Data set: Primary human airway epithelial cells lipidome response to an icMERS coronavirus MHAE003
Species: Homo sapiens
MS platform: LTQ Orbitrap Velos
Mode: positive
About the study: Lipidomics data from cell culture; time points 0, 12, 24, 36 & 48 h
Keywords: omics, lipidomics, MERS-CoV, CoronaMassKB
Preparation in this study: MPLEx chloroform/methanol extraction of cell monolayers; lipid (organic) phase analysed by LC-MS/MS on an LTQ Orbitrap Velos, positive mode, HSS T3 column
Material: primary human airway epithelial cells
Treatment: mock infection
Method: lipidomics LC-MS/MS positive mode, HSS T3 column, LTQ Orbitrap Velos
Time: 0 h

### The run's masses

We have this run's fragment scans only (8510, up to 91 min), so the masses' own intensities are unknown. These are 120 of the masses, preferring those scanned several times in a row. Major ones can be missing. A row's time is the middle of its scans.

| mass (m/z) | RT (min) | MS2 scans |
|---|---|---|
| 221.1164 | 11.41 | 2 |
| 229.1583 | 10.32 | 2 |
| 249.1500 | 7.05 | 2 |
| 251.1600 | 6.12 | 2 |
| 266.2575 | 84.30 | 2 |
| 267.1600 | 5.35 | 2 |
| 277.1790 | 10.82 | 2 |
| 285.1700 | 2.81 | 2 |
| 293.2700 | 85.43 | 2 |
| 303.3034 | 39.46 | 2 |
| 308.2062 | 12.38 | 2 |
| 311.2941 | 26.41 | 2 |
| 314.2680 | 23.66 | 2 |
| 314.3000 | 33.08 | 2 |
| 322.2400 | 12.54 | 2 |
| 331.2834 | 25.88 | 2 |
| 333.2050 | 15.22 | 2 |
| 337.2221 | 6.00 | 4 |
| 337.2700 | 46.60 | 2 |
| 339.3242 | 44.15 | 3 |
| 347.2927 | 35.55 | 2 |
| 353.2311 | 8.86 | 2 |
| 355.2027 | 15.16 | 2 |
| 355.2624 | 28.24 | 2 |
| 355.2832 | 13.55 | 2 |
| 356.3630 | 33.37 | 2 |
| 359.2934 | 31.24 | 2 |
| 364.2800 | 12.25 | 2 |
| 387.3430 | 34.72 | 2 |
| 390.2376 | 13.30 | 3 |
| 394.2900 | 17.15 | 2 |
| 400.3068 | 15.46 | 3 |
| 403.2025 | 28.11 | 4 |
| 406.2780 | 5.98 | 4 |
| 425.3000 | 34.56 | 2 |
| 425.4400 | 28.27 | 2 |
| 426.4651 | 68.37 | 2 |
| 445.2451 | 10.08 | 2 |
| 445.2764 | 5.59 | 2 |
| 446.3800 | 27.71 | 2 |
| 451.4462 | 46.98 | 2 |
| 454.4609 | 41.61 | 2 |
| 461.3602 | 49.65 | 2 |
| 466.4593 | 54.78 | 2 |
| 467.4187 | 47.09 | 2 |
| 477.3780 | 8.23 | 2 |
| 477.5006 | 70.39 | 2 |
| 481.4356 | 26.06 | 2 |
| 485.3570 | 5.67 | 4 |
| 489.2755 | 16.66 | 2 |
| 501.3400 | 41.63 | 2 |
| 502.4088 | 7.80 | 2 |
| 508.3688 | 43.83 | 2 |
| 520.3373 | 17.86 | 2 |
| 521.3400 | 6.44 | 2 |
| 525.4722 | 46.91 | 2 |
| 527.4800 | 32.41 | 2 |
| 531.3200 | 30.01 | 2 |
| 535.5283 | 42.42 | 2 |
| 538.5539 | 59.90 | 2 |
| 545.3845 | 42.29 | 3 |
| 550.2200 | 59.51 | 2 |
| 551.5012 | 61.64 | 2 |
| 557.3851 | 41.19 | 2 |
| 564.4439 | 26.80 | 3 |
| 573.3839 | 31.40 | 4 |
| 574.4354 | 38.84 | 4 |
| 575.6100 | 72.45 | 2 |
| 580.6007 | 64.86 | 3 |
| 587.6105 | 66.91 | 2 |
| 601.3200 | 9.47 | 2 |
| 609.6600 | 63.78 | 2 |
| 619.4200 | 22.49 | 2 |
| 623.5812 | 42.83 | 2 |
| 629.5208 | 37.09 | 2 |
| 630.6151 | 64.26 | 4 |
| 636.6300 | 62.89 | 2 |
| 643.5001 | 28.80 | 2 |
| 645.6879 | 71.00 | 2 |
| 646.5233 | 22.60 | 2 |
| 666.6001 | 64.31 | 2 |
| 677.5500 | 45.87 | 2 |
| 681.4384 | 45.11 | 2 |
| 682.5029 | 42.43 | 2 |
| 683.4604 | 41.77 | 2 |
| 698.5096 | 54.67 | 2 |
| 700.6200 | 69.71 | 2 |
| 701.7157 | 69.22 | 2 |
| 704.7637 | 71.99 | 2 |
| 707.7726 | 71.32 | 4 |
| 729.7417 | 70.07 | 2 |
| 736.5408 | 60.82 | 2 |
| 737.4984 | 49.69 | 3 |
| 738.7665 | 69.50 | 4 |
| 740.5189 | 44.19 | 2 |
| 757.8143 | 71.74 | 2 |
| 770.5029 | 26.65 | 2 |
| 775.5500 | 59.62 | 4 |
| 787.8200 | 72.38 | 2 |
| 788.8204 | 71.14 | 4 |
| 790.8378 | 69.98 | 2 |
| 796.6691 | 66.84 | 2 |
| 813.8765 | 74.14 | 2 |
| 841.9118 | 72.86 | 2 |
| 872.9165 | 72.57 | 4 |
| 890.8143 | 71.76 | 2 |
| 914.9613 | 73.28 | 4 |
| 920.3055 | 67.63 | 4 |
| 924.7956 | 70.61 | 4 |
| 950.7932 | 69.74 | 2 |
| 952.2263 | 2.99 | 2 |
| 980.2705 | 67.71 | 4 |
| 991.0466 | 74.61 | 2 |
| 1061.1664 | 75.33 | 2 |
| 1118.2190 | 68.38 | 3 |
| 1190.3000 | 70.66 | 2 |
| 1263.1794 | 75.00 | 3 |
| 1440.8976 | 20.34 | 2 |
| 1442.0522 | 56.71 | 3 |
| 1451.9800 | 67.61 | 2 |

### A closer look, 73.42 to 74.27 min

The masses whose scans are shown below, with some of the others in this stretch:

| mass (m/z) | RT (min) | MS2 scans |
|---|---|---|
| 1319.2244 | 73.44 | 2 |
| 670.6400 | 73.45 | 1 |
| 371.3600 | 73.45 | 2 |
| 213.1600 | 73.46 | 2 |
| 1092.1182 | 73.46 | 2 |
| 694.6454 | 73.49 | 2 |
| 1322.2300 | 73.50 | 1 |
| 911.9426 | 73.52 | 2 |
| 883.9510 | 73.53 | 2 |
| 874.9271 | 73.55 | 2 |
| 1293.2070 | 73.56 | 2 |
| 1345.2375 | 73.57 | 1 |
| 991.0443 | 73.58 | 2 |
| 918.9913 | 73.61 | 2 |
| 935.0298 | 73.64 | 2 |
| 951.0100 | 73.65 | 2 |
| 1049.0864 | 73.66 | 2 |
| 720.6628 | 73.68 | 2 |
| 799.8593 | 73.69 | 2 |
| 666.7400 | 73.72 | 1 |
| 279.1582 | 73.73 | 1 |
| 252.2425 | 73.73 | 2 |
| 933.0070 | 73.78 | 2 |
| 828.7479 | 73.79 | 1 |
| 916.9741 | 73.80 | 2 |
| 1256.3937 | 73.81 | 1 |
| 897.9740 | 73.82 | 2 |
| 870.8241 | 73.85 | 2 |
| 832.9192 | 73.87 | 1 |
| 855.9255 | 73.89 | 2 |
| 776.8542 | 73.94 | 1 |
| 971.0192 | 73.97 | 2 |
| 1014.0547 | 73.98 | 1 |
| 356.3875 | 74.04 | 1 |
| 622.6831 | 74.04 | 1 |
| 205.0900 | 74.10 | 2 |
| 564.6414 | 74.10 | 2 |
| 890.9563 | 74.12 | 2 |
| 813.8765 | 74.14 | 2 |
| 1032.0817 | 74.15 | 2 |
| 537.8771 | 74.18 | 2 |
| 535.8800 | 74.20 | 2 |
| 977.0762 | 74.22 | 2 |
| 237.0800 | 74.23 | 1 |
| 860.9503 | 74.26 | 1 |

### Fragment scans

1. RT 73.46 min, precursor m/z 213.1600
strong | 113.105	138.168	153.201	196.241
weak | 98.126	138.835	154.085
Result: The ion is C11H21N2O2+. A better scan would help confirm this. Some main peaks are unassigned, so the spectrum may be mixed.

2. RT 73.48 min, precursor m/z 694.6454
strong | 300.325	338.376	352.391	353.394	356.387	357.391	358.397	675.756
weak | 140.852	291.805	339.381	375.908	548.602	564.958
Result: Ion formula probably C47H84NO2+. This ion alone may not settle the call.

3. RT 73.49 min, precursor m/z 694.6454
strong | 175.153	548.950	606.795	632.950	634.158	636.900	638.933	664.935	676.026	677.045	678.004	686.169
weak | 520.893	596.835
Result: Ion formula probably C47H84NO2+. This ion alone may not settle the call.

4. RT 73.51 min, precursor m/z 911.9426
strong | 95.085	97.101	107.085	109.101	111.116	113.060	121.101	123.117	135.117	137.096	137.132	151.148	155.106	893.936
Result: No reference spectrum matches. No formula scored well. Mass differences fit H2O to 893.936. Low-mass fragments fit 151.148 C11H19+, 137.132 C10H17+, 135.117 C10H15+, 123.117 C9H15+, 121.101 C9H13+, 111.116 C8H15+, 109.101 C8H13+, 107.085 C8H11+, 97.101 C7H13+, 95.085 C7H11+.

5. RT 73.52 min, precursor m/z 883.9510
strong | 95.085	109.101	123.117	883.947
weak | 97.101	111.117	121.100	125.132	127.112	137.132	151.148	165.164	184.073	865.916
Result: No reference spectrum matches. No formula scored well. Low-mass fragments fit 165.164 C12H21+, 151.148 C11H19+, 137.132 C10H17+, 125.132 C9H17+, 123.117 C9H15+, 121.100 C9H13+, 111.117 C8H15+, 109.101 C8H13+, 97.101 C7H13+, 95.085 C7H11+.

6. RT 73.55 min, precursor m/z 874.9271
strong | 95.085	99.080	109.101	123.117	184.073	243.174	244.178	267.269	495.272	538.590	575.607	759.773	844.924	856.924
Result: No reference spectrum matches. No formula scored well. Low-mass fragments fit 123.117 C9H15+, 109.101 C8H13+, 95.085 C7H11+.

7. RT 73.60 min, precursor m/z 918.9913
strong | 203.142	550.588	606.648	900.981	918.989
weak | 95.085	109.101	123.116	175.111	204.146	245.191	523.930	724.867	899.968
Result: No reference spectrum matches. No formula scored well. Mass differences fit H2O to 900.981. Low-mass fragments fit 123.116 C9H15+, 109.101 C8H13+, 95.085 C7H11+.

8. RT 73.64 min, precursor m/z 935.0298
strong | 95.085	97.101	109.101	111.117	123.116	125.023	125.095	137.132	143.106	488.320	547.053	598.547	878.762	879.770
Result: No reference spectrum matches. No formula scored well. Low-mass fragments fit 137.132 C10H17+, 123.116 C9H15+, 111.117 C8H15+, 109.101 C8H13+, 97.101 C7H13+, 95.085 C7H11+.

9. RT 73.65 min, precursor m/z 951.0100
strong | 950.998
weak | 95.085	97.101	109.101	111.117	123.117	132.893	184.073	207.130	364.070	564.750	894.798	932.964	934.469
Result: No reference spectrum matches. No formula scored well. Low-mass fragments fit 123.117 C9H15+, 111.117 C8H15+, 109.101 C8H13+, 97.101 C7H13+, 95.085 C7H11+.

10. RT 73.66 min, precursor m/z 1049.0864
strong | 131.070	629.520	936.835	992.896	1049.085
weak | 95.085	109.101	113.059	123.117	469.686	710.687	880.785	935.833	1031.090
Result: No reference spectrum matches. No formula scored well. Low-mass fragments fit 123.117 C9H15+, 109.101 C8H13+, 95.085 C7H11+.

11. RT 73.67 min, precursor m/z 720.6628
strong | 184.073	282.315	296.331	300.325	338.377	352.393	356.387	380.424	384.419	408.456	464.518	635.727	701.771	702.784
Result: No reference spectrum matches. No formula scored well.

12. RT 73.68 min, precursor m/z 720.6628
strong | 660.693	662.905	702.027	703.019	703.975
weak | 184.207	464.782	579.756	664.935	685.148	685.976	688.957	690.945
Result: Ion formula probably C49H86NO2+. A better scan would help confirm this.

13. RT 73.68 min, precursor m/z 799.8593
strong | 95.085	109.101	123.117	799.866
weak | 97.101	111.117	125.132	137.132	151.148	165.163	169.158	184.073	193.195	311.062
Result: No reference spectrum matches. No formula scored well. Low-mass fragments fit 165.163 C12H21+, 151.148 C11H19+, 137.132 C10H17+, 125.132 C9H17+, 123.117 C9H15+, 111.117 C8H15+, 109.101 C8H13+, 97.101 C7H13+, 95.085 C7H11+.

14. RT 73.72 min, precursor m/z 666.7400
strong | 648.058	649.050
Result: Likely inorganic or metal-containing ion. A better scan would help confirm this.

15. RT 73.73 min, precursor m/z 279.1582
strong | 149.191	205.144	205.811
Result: Ion formula probably C16H23O4+.

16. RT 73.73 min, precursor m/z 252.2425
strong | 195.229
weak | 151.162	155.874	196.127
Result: The ion is C15H30N3+. A better scan would help confirm this. Some main peaks are unassigned, so the spectrum may be mixed.

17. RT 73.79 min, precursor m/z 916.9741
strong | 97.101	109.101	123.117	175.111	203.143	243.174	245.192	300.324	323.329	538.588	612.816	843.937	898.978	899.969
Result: Ion formula probably C62H126NO2+.

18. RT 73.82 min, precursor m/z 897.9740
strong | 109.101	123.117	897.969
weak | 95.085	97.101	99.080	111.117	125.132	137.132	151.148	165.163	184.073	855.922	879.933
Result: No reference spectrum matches. No formula scored well. Low-mass fragments fit 165.163 C12H21+, 151.148 C11H19+, 137.132 C10H17+, 125.132 C9H17+, 123.117 C9H15+, 111.117 C8H15+, 109.101 C8H13+, 97.101 C7H13+, 95.085 C7H11+.

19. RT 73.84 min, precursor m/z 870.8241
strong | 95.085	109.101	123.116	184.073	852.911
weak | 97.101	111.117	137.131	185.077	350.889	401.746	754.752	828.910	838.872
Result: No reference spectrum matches. No formula scored well. Low-mass fragments fit 123.116 C9H15+, 111.117 C8H15+, 109.101 C8H13+, 97.101 C7H13+, 95.085 C7H11+.

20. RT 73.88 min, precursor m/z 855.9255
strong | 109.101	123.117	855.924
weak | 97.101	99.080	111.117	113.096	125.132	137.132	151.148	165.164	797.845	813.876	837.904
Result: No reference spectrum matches. No formula scored well. Mass differences fit C3H6 to 813.876. Low-mass fragments fit 165.164 C12H21+, 151.148 C11H19+, 137.132 C10H17+, 125.132 C9H17+, 123.117 C9H15+, 111.117 C8H15+, 109.101 C8H13+, 97.101 C7H13+.

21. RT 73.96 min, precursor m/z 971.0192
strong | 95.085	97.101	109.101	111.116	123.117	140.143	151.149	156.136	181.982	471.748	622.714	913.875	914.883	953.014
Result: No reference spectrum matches. No formula scored well. Mass differences fit H2O to 953.014. Low-mass fragments fit 151.149 C11H19+, 140.143 C9H18N+, 123.117 C9H15+, 111.116 C8H15+, 109.101 C8H13+, 97.101 C7H13+, 95.085 C7H11+.

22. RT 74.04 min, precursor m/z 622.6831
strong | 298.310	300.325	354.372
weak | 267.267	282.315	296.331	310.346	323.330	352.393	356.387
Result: Ion formula probably C42H88NO+.
Annotated peaks:
267.267 C18H35O+
282.315 C19H40N+
296.331 C20H42N+
298.310 C19H40NO+
300.325 C19H42NO+
310.346 C21H44N+
323.330 C22H43O+
352.393 C24H50N+
354.372 C23H48NO+
356.387 C23H50NO+

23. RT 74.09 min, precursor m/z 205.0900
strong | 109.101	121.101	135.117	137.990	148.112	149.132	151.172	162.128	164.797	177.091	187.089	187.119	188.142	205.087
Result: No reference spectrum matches. No formula scored well. Low-mass fragments fit 109.101 C8H13+.

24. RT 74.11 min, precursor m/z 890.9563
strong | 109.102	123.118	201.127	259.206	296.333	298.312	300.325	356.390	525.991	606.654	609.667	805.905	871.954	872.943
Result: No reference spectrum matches. No formula scored well. Mass differences fit H2O to 872.943. Low-mass fragments fit 123.118 C9H15+.

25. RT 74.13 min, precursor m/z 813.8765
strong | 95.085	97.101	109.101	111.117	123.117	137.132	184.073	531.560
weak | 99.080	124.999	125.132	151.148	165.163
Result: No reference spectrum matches. No formula scored well. Low-mass fragments fit 165.163 C12H21+, 151.148 C11H19+, 137.132 C10H17+, 123.117 C9H15+, 111.117 C8H15+, 109.101 C8H13+, 97.101 C7H13+, 95.085 C7H11+.

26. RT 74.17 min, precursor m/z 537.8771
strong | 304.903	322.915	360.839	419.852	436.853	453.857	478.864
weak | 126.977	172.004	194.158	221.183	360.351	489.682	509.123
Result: Likely inorganic or metal-containing ion.

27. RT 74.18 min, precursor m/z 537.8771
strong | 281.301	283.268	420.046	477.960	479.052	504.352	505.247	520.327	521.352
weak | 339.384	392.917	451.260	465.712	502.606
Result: Likely inorganic or metal-containing ion. A better scan would help confirm this.

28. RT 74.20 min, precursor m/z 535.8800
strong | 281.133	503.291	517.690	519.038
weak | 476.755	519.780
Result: Likely siloxane background ion. A better scan would help confirm this.

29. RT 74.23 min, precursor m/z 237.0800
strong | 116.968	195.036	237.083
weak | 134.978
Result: Likely inorganic or metal-containing ion.

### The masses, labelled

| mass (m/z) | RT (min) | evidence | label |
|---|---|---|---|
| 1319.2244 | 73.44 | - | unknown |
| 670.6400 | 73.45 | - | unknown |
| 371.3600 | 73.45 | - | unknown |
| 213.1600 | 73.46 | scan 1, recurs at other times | probably C11H21N2O2+ (the spectrum may be mixed) (perhaps background, or a peak's tail) |
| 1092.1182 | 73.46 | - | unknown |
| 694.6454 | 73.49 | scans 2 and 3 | tentatively C47H84NO2+ |
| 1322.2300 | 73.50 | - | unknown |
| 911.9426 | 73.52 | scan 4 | unknown |
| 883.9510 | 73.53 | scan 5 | unknown |
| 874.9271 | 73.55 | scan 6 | unknown |
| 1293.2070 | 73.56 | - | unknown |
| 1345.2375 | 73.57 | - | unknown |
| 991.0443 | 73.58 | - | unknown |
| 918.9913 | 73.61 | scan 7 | unknown |
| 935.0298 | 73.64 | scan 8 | unknown |
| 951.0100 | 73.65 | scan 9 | unknown |
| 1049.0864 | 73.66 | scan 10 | unknown |
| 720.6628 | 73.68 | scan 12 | tentatively C49H86NO2+ |
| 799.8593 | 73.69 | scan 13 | unknown |
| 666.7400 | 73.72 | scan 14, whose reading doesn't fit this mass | unknown |
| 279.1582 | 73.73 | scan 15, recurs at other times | tentatively C16H23O4+ (perhaps background, or a peak's tail) |
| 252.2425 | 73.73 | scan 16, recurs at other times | probably C15H30N3+ (the spectrum may be mixed) (perhaps background, or a peak's tail) |
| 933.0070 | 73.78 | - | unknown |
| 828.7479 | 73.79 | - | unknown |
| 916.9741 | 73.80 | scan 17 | tentatively C62H126NO2+ |
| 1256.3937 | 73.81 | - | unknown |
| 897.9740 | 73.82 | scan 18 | unknown |
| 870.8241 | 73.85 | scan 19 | unknown |
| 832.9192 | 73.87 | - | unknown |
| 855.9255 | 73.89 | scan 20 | unknown |
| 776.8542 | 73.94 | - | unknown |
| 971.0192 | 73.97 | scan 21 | unknown |
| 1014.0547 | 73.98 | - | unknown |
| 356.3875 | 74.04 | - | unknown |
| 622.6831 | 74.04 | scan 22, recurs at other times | tentatively C42H88NO+ (perhaps background, or a peak's tail) |
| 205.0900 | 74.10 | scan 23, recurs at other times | unknown (perhaps background, or a peak's tail) |
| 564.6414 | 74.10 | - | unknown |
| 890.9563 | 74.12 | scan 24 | unknown |
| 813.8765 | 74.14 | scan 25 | unknown |
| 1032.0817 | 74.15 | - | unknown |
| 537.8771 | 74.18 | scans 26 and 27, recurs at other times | probably an inorganic or metal-containing ion (perhaps background, or a peak's tail) |
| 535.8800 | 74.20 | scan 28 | probably a siloxane background ion |
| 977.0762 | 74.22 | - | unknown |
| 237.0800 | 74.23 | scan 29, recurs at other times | probably an inorganic or metal-containing ion (perhaps background, or a peak's tail) |
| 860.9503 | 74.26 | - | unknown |